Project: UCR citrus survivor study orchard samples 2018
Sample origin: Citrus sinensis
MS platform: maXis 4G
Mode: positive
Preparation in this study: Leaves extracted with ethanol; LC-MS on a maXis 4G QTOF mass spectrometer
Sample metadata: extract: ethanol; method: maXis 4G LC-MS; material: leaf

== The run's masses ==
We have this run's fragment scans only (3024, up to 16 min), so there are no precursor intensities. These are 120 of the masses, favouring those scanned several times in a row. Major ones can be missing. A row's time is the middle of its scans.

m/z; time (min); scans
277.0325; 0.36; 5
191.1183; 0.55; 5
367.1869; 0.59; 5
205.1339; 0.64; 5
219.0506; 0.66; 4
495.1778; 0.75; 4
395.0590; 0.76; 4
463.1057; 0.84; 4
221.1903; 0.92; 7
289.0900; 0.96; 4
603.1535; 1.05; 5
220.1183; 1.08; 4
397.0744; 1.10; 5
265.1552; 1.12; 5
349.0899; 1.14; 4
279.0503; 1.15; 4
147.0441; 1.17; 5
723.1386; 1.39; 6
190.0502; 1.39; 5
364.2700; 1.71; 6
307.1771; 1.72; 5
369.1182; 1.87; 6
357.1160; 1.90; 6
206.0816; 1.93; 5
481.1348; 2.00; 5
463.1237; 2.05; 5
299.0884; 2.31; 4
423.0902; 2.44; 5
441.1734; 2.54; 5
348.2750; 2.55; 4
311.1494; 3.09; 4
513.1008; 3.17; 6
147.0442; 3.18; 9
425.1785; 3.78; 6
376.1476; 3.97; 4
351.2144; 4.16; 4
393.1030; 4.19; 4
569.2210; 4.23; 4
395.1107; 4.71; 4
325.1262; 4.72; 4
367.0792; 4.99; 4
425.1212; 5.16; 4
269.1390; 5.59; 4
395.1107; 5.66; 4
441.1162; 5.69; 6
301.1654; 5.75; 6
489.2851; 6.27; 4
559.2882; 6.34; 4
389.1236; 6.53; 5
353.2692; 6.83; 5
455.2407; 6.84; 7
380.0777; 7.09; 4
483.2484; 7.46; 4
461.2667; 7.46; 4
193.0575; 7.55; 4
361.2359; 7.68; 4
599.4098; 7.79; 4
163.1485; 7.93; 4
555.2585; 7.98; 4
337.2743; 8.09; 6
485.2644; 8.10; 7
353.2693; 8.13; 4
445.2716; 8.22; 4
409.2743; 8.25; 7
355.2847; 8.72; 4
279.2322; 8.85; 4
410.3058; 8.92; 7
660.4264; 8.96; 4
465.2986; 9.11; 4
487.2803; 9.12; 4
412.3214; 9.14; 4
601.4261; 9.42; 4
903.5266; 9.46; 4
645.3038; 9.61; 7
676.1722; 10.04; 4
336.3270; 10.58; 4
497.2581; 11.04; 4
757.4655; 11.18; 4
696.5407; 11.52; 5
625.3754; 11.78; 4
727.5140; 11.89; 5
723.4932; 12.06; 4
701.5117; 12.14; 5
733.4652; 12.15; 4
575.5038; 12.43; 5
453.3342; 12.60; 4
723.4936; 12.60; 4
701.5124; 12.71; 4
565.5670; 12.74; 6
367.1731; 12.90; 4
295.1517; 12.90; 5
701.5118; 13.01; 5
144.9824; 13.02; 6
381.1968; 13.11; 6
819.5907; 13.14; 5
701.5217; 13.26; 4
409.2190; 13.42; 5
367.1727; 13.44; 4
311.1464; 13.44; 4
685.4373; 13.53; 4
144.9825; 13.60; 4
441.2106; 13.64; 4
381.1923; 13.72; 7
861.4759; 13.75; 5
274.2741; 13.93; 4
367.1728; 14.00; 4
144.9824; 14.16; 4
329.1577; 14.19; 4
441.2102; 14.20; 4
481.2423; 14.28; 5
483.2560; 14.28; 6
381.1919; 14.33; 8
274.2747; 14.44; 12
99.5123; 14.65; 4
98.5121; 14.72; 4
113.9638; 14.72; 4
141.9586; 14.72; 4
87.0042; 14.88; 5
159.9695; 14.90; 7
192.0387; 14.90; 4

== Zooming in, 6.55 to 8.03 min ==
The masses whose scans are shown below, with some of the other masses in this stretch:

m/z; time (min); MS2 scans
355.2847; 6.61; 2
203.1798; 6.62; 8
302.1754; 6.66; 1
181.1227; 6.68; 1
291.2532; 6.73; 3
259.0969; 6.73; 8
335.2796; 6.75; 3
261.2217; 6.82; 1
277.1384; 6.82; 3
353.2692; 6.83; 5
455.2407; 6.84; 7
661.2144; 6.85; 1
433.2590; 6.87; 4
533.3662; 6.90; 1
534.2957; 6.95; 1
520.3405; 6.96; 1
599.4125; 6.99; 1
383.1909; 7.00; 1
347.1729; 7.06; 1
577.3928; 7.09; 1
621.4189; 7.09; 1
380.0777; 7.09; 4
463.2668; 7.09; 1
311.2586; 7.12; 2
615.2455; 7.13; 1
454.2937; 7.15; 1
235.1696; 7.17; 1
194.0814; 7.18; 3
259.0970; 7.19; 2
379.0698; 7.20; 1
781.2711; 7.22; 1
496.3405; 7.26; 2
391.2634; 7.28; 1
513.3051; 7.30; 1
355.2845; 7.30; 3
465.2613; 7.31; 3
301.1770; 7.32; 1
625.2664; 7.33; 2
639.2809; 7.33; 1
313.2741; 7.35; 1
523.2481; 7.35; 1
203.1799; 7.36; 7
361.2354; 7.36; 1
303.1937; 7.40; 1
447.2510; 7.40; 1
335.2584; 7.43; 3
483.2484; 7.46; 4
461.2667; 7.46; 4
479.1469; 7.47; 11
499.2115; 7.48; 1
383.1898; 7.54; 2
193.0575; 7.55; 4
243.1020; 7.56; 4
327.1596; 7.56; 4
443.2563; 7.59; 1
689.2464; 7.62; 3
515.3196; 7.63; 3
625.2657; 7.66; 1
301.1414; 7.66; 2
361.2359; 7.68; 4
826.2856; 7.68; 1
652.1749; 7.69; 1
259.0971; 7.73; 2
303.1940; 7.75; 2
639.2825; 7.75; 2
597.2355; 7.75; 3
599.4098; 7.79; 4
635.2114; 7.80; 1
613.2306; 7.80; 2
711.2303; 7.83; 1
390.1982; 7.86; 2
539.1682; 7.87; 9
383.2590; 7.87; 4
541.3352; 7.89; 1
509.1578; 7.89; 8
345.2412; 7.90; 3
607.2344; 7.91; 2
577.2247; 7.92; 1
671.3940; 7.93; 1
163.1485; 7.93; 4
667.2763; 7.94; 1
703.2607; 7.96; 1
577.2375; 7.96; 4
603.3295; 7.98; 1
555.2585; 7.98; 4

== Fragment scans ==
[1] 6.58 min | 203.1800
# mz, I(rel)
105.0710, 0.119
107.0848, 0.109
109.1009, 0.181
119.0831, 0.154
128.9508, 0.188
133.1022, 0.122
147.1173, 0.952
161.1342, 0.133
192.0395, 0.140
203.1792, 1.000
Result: The ion is C15H23+.
Peak assignments: 107.0848 = C8H11+ (loss of C7H12) | 109.1009 = C8H13+ (loss of C7H10) | 133.1022 = C10H13+ (loss of C5H10) | 147.1173 = C11H15+ (loss of C4H8) | 203.1792 = precursor

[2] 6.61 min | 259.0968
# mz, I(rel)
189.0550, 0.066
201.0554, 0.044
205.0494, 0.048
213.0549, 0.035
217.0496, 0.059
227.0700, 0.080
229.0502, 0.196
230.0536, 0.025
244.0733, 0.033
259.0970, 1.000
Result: The ion is C15H15O4+. Likely class: Coumarins and derivatives.
Peak assignments: 189.0550 = C11H9O3+ (loss of C4H6O) | 201.0554 = C12H9O3+ (loss of C3H6O) | 205.0494 = C11H9O4+ (loss of C4H6) | 213.0549 = C13H9O3+ (loss of C2H6O) | 217.0496 = C12H9O4+ (loss of C3H6) | 227.0700 = C14H11O3+ (loss of CH4O) | 229.0502 = C13H9O4+ (loss of C2H6) | 244.0733 = C14H12O4+• | 259.0970 = precursor

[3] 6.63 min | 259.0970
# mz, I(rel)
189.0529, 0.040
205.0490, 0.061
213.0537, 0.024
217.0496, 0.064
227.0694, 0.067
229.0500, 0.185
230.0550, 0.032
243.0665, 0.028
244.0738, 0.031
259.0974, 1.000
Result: C15H15O4+; most likely C15H14O4 as [M+H]+. No structure assigned. Likely class: Coumarins and derivatives.
Peak assignments: 205.0490 = C11H9O4+ (loss of C4H6) | 213.0537 = C13H9O3+ (loss of C2H6O) | 217.0496 = C12H9O4+ (loss of C3H6) | 227.0694 = C14H11O3+ (loss of CH4O) | 229.0500 = C13H9O4+ (loss of C2H6) | 244.0738 = C14H12O4+• | 259.0974 = precursor
Candidates for C15H14O4 [M+H]+, with the chance of each: 0.24 Xanthoxyletin, COc1c2c(cc3oc(=O)ccc13)OC(C)(C)C=C2 | 0.07 5-Methoxyseselin, COc1cc2c(c3oc(=O)ccc13)C=CC(C)(C)O2 | 0.69 other

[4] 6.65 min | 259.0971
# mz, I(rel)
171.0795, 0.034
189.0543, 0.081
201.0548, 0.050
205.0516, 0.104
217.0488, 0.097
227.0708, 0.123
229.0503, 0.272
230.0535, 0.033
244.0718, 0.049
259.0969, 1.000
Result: C15H15O4+; most likely C15H14O4 as [M+H]+. No structure assigned. Likely class: Coumarins and derivatives.
Peak assignments: 189.0543 = C11H9O3+ (loss of C4H6O) | 201.0548 = C12H9O3+ (loss of C3H6O) | 217.0488 = C12H9O4+ (loss of C3H6) | 227.0708 = C14H11O3+ (loss of CH4O) | 229.0503 = C13H9O4+ (loss of C2H6) | 259.0969 = precursor
Candidates for C15H14O4 [M+H]+, with the chance of each: 0.24 Xanthoxyletin, COc1c2c(cc3oc(=O)ccc13)OC(C)(C)C=C2 | 0.07 5-Methoxyseselin, COc1cc2c(c3oc(=O)ccc13)C=CC(C)(C)O2 | 0.69 other

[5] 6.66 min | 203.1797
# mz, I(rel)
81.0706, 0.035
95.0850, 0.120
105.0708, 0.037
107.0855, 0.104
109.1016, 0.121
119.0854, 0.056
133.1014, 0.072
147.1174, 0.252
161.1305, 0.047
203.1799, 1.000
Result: The ion is C15H23+.
Peak assignments: 81.0706 = C6H9+ | 95.0850 = C7H11+ | 105.0708 = C8H9+ (loss of C7H14) | 107.0855 = C8H11+ (loss of C7H12) | 109.1016 = C8H13+ (loss of C7H10) | 119.0854 = C9H11+ (loss of C6H12) | 133.1014 = C10H13+ (loss of C5H10) | 147.1174 = C11H15+ (loss of C4H8) | 203.1799 = precursor

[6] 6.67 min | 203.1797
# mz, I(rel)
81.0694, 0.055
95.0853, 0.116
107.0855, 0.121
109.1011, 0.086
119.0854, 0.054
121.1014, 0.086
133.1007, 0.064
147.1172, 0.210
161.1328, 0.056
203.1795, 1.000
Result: The ion is C15H23+.
Peak assignments: 81.0694 = C6H9+ | 95.0853 = C7H11+ | 107.0855 = C8H11+ (loss of C7H12) | 109.1011 = C8H13+ (loss of C7H10) | 119.0854 = C9H11+ (loss of C6H12) | 121.1014 = C9H13+ (loss of C6H10) | 133.1007 = C10H13+ (loss of C5H10) | 147.1172 = C11H15+ (loss of C4H8) | 161.1328 = C12H17+ (loss of C3H6) | 203.1795 = precursor

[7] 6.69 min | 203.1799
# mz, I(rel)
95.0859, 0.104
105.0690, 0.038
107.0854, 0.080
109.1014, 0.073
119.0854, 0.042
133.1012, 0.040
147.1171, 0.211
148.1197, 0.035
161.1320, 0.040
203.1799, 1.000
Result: The ion is C15H23+.
Peak assignments: 95.0859 = C7H11+ | 105.0690 = C8H9+ (loss of C7H14) | 107.0854 = C8H11+ (loss of C7H12) | 109.1014 = C8H13+ (loss of C7H10) | 119.0854 = C9H11+ (loss of C6H12) | 133.1012 = C10H13+ (loss of C5H10) | 147.1171 = C11H15+ (loss of C4H8) | 161.1320 = C12H17+ (loss of C3H6) | 203.1799 = precursor

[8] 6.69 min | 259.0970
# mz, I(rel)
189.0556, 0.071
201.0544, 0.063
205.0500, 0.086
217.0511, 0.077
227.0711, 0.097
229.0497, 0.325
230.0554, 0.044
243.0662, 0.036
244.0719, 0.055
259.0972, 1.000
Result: C15H15O4+; most likely C15H14O4 as [M+H]+. No structure assigned. Likely class: Coumarins and derivatives.
Peak assignments: 189.0556 = C11H9O3+ (loss of C4H6O) | 201.0544 = C12H9O3+ (loss of C3H6O) | 205.0500 = C11H9O4+ (loss of C4H6) | 227.0711 = C14H11O3+ (loss of CH4O) | 229.0497 = C13H9O4+ (loss of C2H6) | 243.0662 = C14H11O4+ (loss of CH4) | 259.0972 = precursor
Candidates for C15H14O4 [M+H]+, with the chance of each: 0.24 Xanthoxyletin, COc1c2c(cc3oc(=O)ccc13)OC(C)(C)C=C2 | 0.07 5-Methoxyseselin, COc1cc2c(c3oc(=O)ccc13)C=CC(C)(C)O2 | 0.69 other

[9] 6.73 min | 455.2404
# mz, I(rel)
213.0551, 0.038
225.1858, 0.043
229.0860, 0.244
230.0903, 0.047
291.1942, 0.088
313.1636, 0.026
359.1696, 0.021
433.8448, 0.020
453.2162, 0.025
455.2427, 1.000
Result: Ion formula probably C25H36NaO6+.
Peak assignments: 213.0551 = C13H9O3+ | 225.1858 = C14H25O2+ | 229.0860 = C14H13O3+ | 313.1636 = C16H25O6+ | 455.2427 = precursor

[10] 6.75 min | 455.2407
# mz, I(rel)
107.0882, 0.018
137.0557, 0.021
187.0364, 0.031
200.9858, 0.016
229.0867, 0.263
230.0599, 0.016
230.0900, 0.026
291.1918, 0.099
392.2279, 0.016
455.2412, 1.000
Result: The ion is C25H36NaO6+.
Peak assignments: 187.0364 = C9H8NaO3+ | 229.0867 = C14H13O3+

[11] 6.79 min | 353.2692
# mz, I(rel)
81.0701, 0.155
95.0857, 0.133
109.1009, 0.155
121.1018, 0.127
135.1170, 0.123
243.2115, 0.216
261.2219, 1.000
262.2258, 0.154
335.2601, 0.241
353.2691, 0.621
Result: The ion is C21H37O4+. Likely class: Fatty Acyls.
Peak assignments: 81.0701 = C6H9+ | 95.0857 = C7H11+ | 109.1009 = C8H13+ | 121.1018 = C9H13+ | 135.1170 = C10H15+ | 243.2115 = C18H27+ | 261.2219 = C18H29O+ (loss of C3H8O3) | 353.2691 = precursor

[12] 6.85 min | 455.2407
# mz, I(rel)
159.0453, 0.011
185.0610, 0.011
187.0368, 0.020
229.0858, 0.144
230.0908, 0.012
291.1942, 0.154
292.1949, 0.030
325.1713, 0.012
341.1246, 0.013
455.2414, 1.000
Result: The ion is C25H36NaO6+.
Peak assignments: 187.0368 = C9H8NaO3+ | 229.0858 = C14H13O3+ | 291.1942 = C16H28NaO3+ | 455.2414 = precursor

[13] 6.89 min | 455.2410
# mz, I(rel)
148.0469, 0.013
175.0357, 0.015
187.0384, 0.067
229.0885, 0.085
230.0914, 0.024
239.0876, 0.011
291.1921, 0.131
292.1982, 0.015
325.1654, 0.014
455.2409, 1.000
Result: The ion is C25H36NaO6+.
Peak assignments: 175.0357 = C8H8NaO3+ | 187.0384 = C11H7O3+ | 291.1921 = C16H28NaO3+ | 325.1654 = C17H25O6+ | 455.2409 = precursor

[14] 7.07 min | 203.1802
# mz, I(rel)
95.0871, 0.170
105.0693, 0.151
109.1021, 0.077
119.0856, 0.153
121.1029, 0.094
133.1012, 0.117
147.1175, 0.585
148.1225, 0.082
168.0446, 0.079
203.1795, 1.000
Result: The ion is C15H23+.
Peak assignments: 105.0693 = C8H9+ (loss of C7H14) | 109.1021 = C8H13+ (loss of C7H10) | 119.0856 = C9H11+ (loss of C6H12) | 133.1012 = C10H13+ (loss of C5H10) | 147.1175 = C11H15+ (loss of C4H8) | 203.1795 = precursor

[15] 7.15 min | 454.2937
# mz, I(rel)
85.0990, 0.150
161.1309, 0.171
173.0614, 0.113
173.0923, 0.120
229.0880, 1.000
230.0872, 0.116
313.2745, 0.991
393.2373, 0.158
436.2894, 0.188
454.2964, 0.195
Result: Lipid: LPE 16:0 (C21H44NO7P, [M+H]+).
Peak assignments: 313.2745 = C19H37O3+ | 454.2964 = precursor

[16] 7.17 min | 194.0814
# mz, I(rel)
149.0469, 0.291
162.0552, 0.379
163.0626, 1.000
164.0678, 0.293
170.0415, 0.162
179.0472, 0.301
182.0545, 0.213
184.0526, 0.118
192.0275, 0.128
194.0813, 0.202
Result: The ion is C10H12NO3+.
Peak assignments: 149.0469 = C8H7NO2+• | 162.0552 = C9H8NO2+ (loss of CH4O) | 163.0626 = C9H9NO2+• | 194.0813 = precursor
Candidates for C10H11NO3 [M+H]+, with the chance of each: 0.19 Methyl 2-Acetamidobenzoate, COC(=O)c1ccccc1NC(C)=O | 0.06 1-methoxy-1-azaspiro[4.5]deca-6,9-diene-2,8-dione, CON1C(=O)CCC12C=CC(=O)C=C2 | 0.05 1-methoxy-1-azaspiro[4.5]deca-7,9-diene-2,6-dione, CON1C(=O)CCC12C=CC=CC2=O | 0.70 other

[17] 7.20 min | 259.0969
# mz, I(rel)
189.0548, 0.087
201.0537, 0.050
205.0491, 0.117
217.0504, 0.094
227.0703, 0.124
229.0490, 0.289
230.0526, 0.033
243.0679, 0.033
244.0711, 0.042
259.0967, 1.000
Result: C15H15O4+; most likely C15H14O4 as [M+H]+. No structure assigned. Likely class: Coumarins and derivatives.
Peak assignments: 189.0548 = C11H9O3+ (loss of C4H6O) | 201.0537 = C12H9O3+ (loss of C3H6O) | 205.0491 = C11H9O4+ (loss of C4H6) | 217.0504 = C12H9O4+ (loss of C3H6) | 227.0703 = C14H11O3+ (loss of CH4O) | 229.0490 = C13H9O4+ (loss of C2H6) | 259.0967 = precursor
Candidates for C15H14O4 [M+H]+, with the chance of each: 0.24 Xanthoxyletin, COc1c2c(cc3oc(=O)ccc13)OC(C)(C)C=C2 | 0.07 5-Methoxyseselin, COc1cc2c(c3oc(=O)ccc13)C=CC(C)(C)O2 | 0.69 other

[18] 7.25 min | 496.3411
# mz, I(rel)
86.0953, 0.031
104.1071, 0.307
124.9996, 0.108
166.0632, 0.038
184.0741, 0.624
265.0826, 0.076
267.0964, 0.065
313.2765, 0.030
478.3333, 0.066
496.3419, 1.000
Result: LPC 16:0, C24H50NO7P, [M+H]+; lysophosphatidylcholine by its class-specific fragments.
Peak assignments: 104.1071 = C5H14NO+ | 124.9996 = C2H6O4P+ | 166.0632 = C5H13NO3P+ | 184.0741 = C5H15NO4P+ | 265.0826 = C10H18O6P+ | 496.3419 = precursor

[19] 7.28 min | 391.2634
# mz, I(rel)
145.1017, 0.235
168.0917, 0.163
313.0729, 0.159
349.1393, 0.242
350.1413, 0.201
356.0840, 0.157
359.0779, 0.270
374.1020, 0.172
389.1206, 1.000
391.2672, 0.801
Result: By mass alone: 145.1017 C11H13+.

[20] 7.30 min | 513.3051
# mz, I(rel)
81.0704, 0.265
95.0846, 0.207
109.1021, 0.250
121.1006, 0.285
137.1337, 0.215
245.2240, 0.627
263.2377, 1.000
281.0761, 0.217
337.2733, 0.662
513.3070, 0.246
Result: Losses from the precursor: C6H8O6 to 337.2733. By mass alone: 81.0704 C6H9+.

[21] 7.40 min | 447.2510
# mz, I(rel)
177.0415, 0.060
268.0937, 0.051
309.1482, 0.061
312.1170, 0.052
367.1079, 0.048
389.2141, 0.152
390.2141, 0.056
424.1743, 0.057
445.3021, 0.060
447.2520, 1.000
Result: Ion formula probably C22H40O7P+. This ion alone may not settle the call.

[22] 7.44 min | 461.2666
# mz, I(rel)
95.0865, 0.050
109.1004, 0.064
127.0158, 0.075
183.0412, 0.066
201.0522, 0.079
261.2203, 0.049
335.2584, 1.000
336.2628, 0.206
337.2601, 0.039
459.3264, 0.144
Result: C23H42O7P+; most likely C23H41O7P as [M+H]+. No structure assigned. Likely class: Glycerophospholipids.
Peak assignments: 95.0865 = C7H11+ | 109.1004 = C8H13+ | 127.0158 = C2H8O4P+ | 183.0412 = C5H12O5P+ | 201.0522 = C5H14O6P+ | 335.2584 = C21H35O3+
Candidates for C23H41O7P [M+H]+, with the chance of each: 0.44 CCC=CCC=CCC=CCCCCCCCC(=O)OCC(O)COP(=O)(O)OCC | 0.04 CCC=CCC=CCC=CCCCCCCCC(=O)OC(CO)COP(=O)(O)OCC (in silico) | 0.52 other

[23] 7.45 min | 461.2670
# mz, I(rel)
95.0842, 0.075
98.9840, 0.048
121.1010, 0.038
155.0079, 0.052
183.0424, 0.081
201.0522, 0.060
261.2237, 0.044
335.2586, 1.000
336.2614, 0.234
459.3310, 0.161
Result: C23H42O7P+; most likely C23H41O7P as [M+H]+. No structure assigned. Likely class: Glycerophospholipids.
Peak assignments: 98.9840 = H4O4P+ | 183.0424 = C5H12O5P+ | 201.0522 = C5H14O6P+ | 335.2586 = C21H35O3+
Candidates for C23H41O7P [M+H]+, with the chance of each: 0.44 CCC=CCC=CCC=CCCCCCCCC(=O)OCC(O)COP(=O)(O)OCC | 0.04 CCC=CCC=CCC=CCCCCCCCC(=O)OC(CO)COP(=O)(O)OCC (in silico) | 0.52 other

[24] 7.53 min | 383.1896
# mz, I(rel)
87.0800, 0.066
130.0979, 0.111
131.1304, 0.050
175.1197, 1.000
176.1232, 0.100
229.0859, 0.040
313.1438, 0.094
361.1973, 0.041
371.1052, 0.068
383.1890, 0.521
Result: By mass alone: 130.0979 C5H12N3O+, 87.0800 C5H11O+.

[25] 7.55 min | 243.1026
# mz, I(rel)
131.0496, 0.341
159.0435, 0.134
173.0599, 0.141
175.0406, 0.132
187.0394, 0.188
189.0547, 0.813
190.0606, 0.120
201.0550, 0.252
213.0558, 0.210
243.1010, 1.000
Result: The ion is C15H15O3+. Likely class: Coumarins and derivatives.
Peak assignments: 131.0496 = C9H7O+ | 159.0435 = C10H7O2+ (loss of C5H8O) | 173.0599 = C11H9O2+ (loss of C4H6O) | 187.0394 = C11H7O3+ (loss of C4H8) | 189.0547 = C11H9O3+ (loss of C4H6) | 201.0550 = C12H9O3+ (loss of C3H6) | 243.1010 = precursor

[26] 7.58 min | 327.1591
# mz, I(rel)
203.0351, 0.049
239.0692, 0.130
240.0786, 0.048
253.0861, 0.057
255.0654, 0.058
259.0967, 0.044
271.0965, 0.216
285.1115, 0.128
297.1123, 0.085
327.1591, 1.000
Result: C20H23O4+; most likely C20H22O4 as [M+H]+. No structure assigned.
Peak assignments: 240.0786 = C15H12O3+• | 253.0861 = C16H13O3+ (loss of C4H10O) | 255.0654 = C15H11O4+ (loss of C5H12) | 259.0967 = C15H15O4+ (loss of C5H8) | 271.0965 = C16H15O4+ (loss of C4H8) | 285.1115 = C17H17O4+ (loss of C3H6) | 297.1123 = C18H17O4+ (loss of C2H6) | 327.1591 = precursor
Candidates for C20H22O4 [M+H]+, with the chance of each: 0.29 Dentatin, C=CC(C)(C)c1c2c(c(OC)c3ccc(=O)oc13)C=CC(C)(C)O2 | 0.17 C=CC(C)(C)c1c(OC)c2c(c3ccc(=O)oc13)OC(C)(C)C=C2 | 0.54 other

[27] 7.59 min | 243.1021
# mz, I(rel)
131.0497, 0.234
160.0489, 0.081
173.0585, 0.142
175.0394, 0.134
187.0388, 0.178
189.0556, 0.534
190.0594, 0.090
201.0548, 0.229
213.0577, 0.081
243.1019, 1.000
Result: The ion is C15H15O3+. Likely class: Coumarins and derivatives.
Peak assignments: 131.0497 = C9H7O+ | 175.0394 = C10H7O3+ (loss of C5H8) | 187.0388 = C11H7O3+ (loss of C4H8) | 189.0556 = C11H9O3+ (loss of C4H6) | 201.0548 = C12H9O3+ (loss of C3H6) | 243.1019 = precursor

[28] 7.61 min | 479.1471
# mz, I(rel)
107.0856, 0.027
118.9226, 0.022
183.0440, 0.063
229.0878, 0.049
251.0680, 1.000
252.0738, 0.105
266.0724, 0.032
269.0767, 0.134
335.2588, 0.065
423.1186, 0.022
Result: The ion is C28H24NaO6+.
Peak assignments: 183.0440 = C12H7O2+ | 251.0680 = C14H12NaO3+

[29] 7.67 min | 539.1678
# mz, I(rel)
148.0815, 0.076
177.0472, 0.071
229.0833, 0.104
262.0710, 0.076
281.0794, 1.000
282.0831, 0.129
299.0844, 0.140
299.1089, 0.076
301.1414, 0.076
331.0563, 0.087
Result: The ion is C30H28NaO8+.
Peak assignments: 229.0833 = C12H14NaO3+ | 281.0794 = C15H14NaO4+

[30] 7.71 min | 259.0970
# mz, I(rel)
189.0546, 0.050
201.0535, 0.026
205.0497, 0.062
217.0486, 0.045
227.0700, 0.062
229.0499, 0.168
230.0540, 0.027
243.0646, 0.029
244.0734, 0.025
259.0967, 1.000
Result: The ion is C15H15O4+. Likely class: Coumarins and derivatives.
Peak assignments: 189.0546 = C11H9O3+ (loss of C4H6O) | 205.0497 = C11H9O4+ (loss of C4H6) | 217.0486 = C12H9O4+ (loss of C3H6) | 227.0700 = C14H11O3+ (loss of CH4O) | 229.0499 = C13H9O4+ (loss of C2H6) | 243.0646 = C14H11O4+ (loss of CH4) | 244.0734 = C14H12O4+• | 259.0967 = precursor

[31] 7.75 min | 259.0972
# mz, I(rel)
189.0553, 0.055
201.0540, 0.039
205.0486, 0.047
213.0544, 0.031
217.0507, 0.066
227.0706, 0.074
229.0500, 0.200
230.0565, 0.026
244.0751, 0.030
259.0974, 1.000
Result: C15H15O4+; most likely C15H14O4 as [M+H]+. No structure assigned. Likely class: Coumarins and derivatives.
Peak assignments: 189.0553 = C11H9O3+ (loss of C4H6O) | 201.0540 = C12H9O3+ (loss of C3H6O) | 205.0486 = C11H9O4+ (loss of C4H6) | 213.0544 = C13H9O3+ (loss of C2H6O) | 227.0706 = C14H11O3+ (loss of CH4O) | 229.0500 = C13H9O4+ (loss of C2H6) | 230.0565 = C13H10O4+• | 259.0974 = precursor
Candidates for C15H14O4 [M+H]+, with the chance of each: 0.24 Xanthoxyletin, COc1c2c(cc3oc(=O)ccc13)OC(C)(C)C=C2 | 0.07 5-Methoxyseselin, COc1cc2c(c3oc(=O)ccc13)C=CC(C)(C)O2 | 0.69 other

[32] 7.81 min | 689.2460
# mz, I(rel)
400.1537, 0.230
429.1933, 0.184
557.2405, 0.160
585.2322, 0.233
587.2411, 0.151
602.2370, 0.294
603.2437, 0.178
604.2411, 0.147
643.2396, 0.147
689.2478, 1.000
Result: Ion C34H32F3N8O5+; neutral C34H31F3N8O5, RDBE 22; structure open.
Peak assignments: 587.2411 = C31H32FN6O5+ | 602.2370 = C33H31F3N5O3+ (loss of CHN3O2) | 603.2437 = C31H30F3N8O2+ (loss of C3H2O3) | 643.2396 = C33H30F3N8O3+ (loss of CH2O2) | 689.2478 = precursor

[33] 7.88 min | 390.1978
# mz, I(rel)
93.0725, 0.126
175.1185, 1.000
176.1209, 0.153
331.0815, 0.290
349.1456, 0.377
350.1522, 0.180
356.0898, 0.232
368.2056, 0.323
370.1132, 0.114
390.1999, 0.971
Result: No annotation.

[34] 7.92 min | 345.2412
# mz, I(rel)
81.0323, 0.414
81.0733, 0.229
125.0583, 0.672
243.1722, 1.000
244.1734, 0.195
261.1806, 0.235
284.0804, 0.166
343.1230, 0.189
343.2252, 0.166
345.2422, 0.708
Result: Unknown.

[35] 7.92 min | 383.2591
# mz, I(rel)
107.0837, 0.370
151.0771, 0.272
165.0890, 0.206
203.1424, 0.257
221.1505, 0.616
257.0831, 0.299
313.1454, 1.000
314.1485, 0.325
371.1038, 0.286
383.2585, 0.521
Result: Ion formula probably C25H35O3+. This scan alone may not settle the call. Some main peaks are unassigned, so the spectrum may be mixed.

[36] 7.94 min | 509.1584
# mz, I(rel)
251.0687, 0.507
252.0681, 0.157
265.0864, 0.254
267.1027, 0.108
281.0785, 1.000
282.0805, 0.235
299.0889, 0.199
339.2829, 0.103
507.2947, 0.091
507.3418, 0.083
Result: Likely metal adduct ion.

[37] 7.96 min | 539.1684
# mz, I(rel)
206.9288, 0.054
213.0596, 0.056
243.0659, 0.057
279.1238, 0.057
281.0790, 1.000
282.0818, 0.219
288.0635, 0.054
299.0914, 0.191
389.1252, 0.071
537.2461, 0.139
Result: Ion formula probably C30H28NaO8+.
Peak assignments: 213.0596 = C6H13O8+ | 243.0659 = C14H11O4+ | 281.0790 = C15H14NaO4+ | 299.0914 = C17H15O5+

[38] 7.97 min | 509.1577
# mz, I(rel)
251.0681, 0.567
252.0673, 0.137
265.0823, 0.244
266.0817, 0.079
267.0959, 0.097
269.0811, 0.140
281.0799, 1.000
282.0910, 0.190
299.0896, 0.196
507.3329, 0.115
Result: Likely metal adduct ion.

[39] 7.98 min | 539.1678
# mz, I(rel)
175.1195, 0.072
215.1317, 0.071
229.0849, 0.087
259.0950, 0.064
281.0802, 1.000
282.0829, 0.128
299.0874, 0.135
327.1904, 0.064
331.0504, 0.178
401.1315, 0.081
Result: The ion is C30H28NaO8+.
Peak assignments: 259.0950 = C13H16NaO4+ | 281.0802 = C17H13O4+

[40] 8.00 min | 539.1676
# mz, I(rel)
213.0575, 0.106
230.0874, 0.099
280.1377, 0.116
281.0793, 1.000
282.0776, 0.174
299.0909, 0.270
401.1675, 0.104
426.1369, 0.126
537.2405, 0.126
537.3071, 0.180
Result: The ion is C30H28NaO8+.
Peak assignments: 281.0793 = C15H14NaO4+ | 299.0909 = C17H15O5+

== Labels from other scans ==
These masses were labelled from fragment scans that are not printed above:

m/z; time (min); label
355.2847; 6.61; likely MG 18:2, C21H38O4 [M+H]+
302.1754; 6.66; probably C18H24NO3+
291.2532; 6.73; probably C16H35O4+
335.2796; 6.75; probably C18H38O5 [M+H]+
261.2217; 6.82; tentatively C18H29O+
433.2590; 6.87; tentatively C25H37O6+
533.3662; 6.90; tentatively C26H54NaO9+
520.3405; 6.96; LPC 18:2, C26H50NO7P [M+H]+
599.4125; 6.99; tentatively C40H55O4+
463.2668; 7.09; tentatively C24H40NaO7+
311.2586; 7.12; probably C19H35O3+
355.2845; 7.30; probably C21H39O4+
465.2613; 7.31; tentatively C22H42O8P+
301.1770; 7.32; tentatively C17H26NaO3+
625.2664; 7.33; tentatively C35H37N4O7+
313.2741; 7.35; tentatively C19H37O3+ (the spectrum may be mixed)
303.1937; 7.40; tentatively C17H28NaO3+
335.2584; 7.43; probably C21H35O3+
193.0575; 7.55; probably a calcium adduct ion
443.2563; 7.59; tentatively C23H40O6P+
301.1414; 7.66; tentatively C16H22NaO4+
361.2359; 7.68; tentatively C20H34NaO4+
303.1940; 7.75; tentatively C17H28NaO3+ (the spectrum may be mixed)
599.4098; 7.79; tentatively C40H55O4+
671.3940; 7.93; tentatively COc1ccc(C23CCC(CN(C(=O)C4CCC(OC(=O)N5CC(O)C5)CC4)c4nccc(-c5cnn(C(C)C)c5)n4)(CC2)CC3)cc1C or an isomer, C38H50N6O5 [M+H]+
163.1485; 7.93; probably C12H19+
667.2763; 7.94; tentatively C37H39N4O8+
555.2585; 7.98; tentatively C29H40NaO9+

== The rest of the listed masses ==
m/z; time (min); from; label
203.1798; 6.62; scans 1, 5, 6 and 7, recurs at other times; C15H23+ (perhaps background, or a peak's tail)
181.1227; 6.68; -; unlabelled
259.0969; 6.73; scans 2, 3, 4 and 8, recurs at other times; probably C15H14O4 [M+H]+ (perhaps background, or a peak's tail)
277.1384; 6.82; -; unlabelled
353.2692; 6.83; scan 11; C21H37O4+
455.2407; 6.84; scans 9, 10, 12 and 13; tentatively C25H36NaO6+
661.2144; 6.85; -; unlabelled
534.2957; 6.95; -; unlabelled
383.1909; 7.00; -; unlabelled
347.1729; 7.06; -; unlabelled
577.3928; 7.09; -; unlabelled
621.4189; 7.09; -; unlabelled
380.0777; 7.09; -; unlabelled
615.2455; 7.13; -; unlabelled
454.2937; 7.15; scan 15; LPE 16:0, C21H44NO7P [M+H]+
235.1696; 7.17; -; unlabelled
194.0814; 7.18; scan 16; C10H12NO3+
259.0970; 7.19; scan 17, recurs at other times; probably C15H14O4 [M+H]+ (perhaps background, or a peak's tail)
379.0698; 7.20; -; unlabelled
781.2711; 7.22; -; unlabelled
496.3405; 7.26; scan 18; LPC 16:0, C24H50NO7P [M+H]+
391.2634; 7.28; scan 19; unlabelled
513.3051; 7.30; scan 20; unlabelled
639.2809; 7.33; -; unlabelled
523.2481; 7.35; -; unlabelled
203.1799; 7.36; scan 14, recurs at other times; C15H23+ (perhaps background, or a peak's tail)
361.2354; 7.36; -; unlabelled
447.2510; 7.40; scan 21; tentatively C22H40O7P+
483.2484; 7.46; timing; probably [M+Na]+ of the molecule that gives 461.2667 (C23H41O7P)
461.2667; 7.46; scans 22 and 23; probably C23H41O7P [M+H]+
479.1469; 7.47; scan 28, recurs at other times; C28H24NaO6+ (perhaps background, or a peak's tail)
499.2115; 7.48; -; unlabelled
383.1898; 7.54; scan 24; unlabelled
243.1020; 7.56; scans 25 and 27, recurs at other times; C15H15O3+ (perhaps background, or a peak's tail)
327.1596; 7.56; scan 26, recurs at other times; probably C20H22O4 [M+H]+ (perhaps background, or a peak's tail)
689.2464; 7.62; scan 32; C34H32F3N8O5+
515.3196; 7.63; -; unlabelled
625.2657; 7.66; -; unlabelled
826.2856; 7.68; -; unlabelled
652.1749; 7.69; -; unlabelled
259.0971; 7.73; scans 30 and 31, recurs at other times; probably C15H14O4 [M+H]+ (perhaps background, or a peak's tail)
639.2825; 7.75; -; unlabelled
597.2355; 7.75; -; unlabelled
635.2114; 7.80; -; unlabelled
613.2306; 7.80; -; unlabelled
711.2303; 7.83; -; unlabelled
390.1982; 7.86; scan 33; unlabelled
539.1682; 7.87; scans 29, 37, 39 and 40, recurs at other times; C30H28NaO8+ (perhaps background, or a peak's tail)
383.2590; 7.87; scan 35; tentatively C25H35O3+ (the spectrum may be mixed)
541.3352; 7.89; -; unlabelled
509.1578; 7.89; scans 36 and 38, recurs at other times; probably a metal adduct ion (perhaps background, or a peak's tail)
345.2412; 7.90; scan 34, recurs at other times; unlabelled (perhaps background, or a peak's tail)
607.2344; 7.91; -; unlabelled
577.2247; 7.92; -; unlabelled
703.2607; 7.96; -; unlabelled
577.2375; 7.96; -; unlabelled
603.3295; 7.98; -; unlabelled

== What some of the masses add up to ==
- At 7.46 min, 2 masses probably come from one molecule, C23H41O7P: 461.2667 [M+H]+ and 483.2484 [M+Na]+.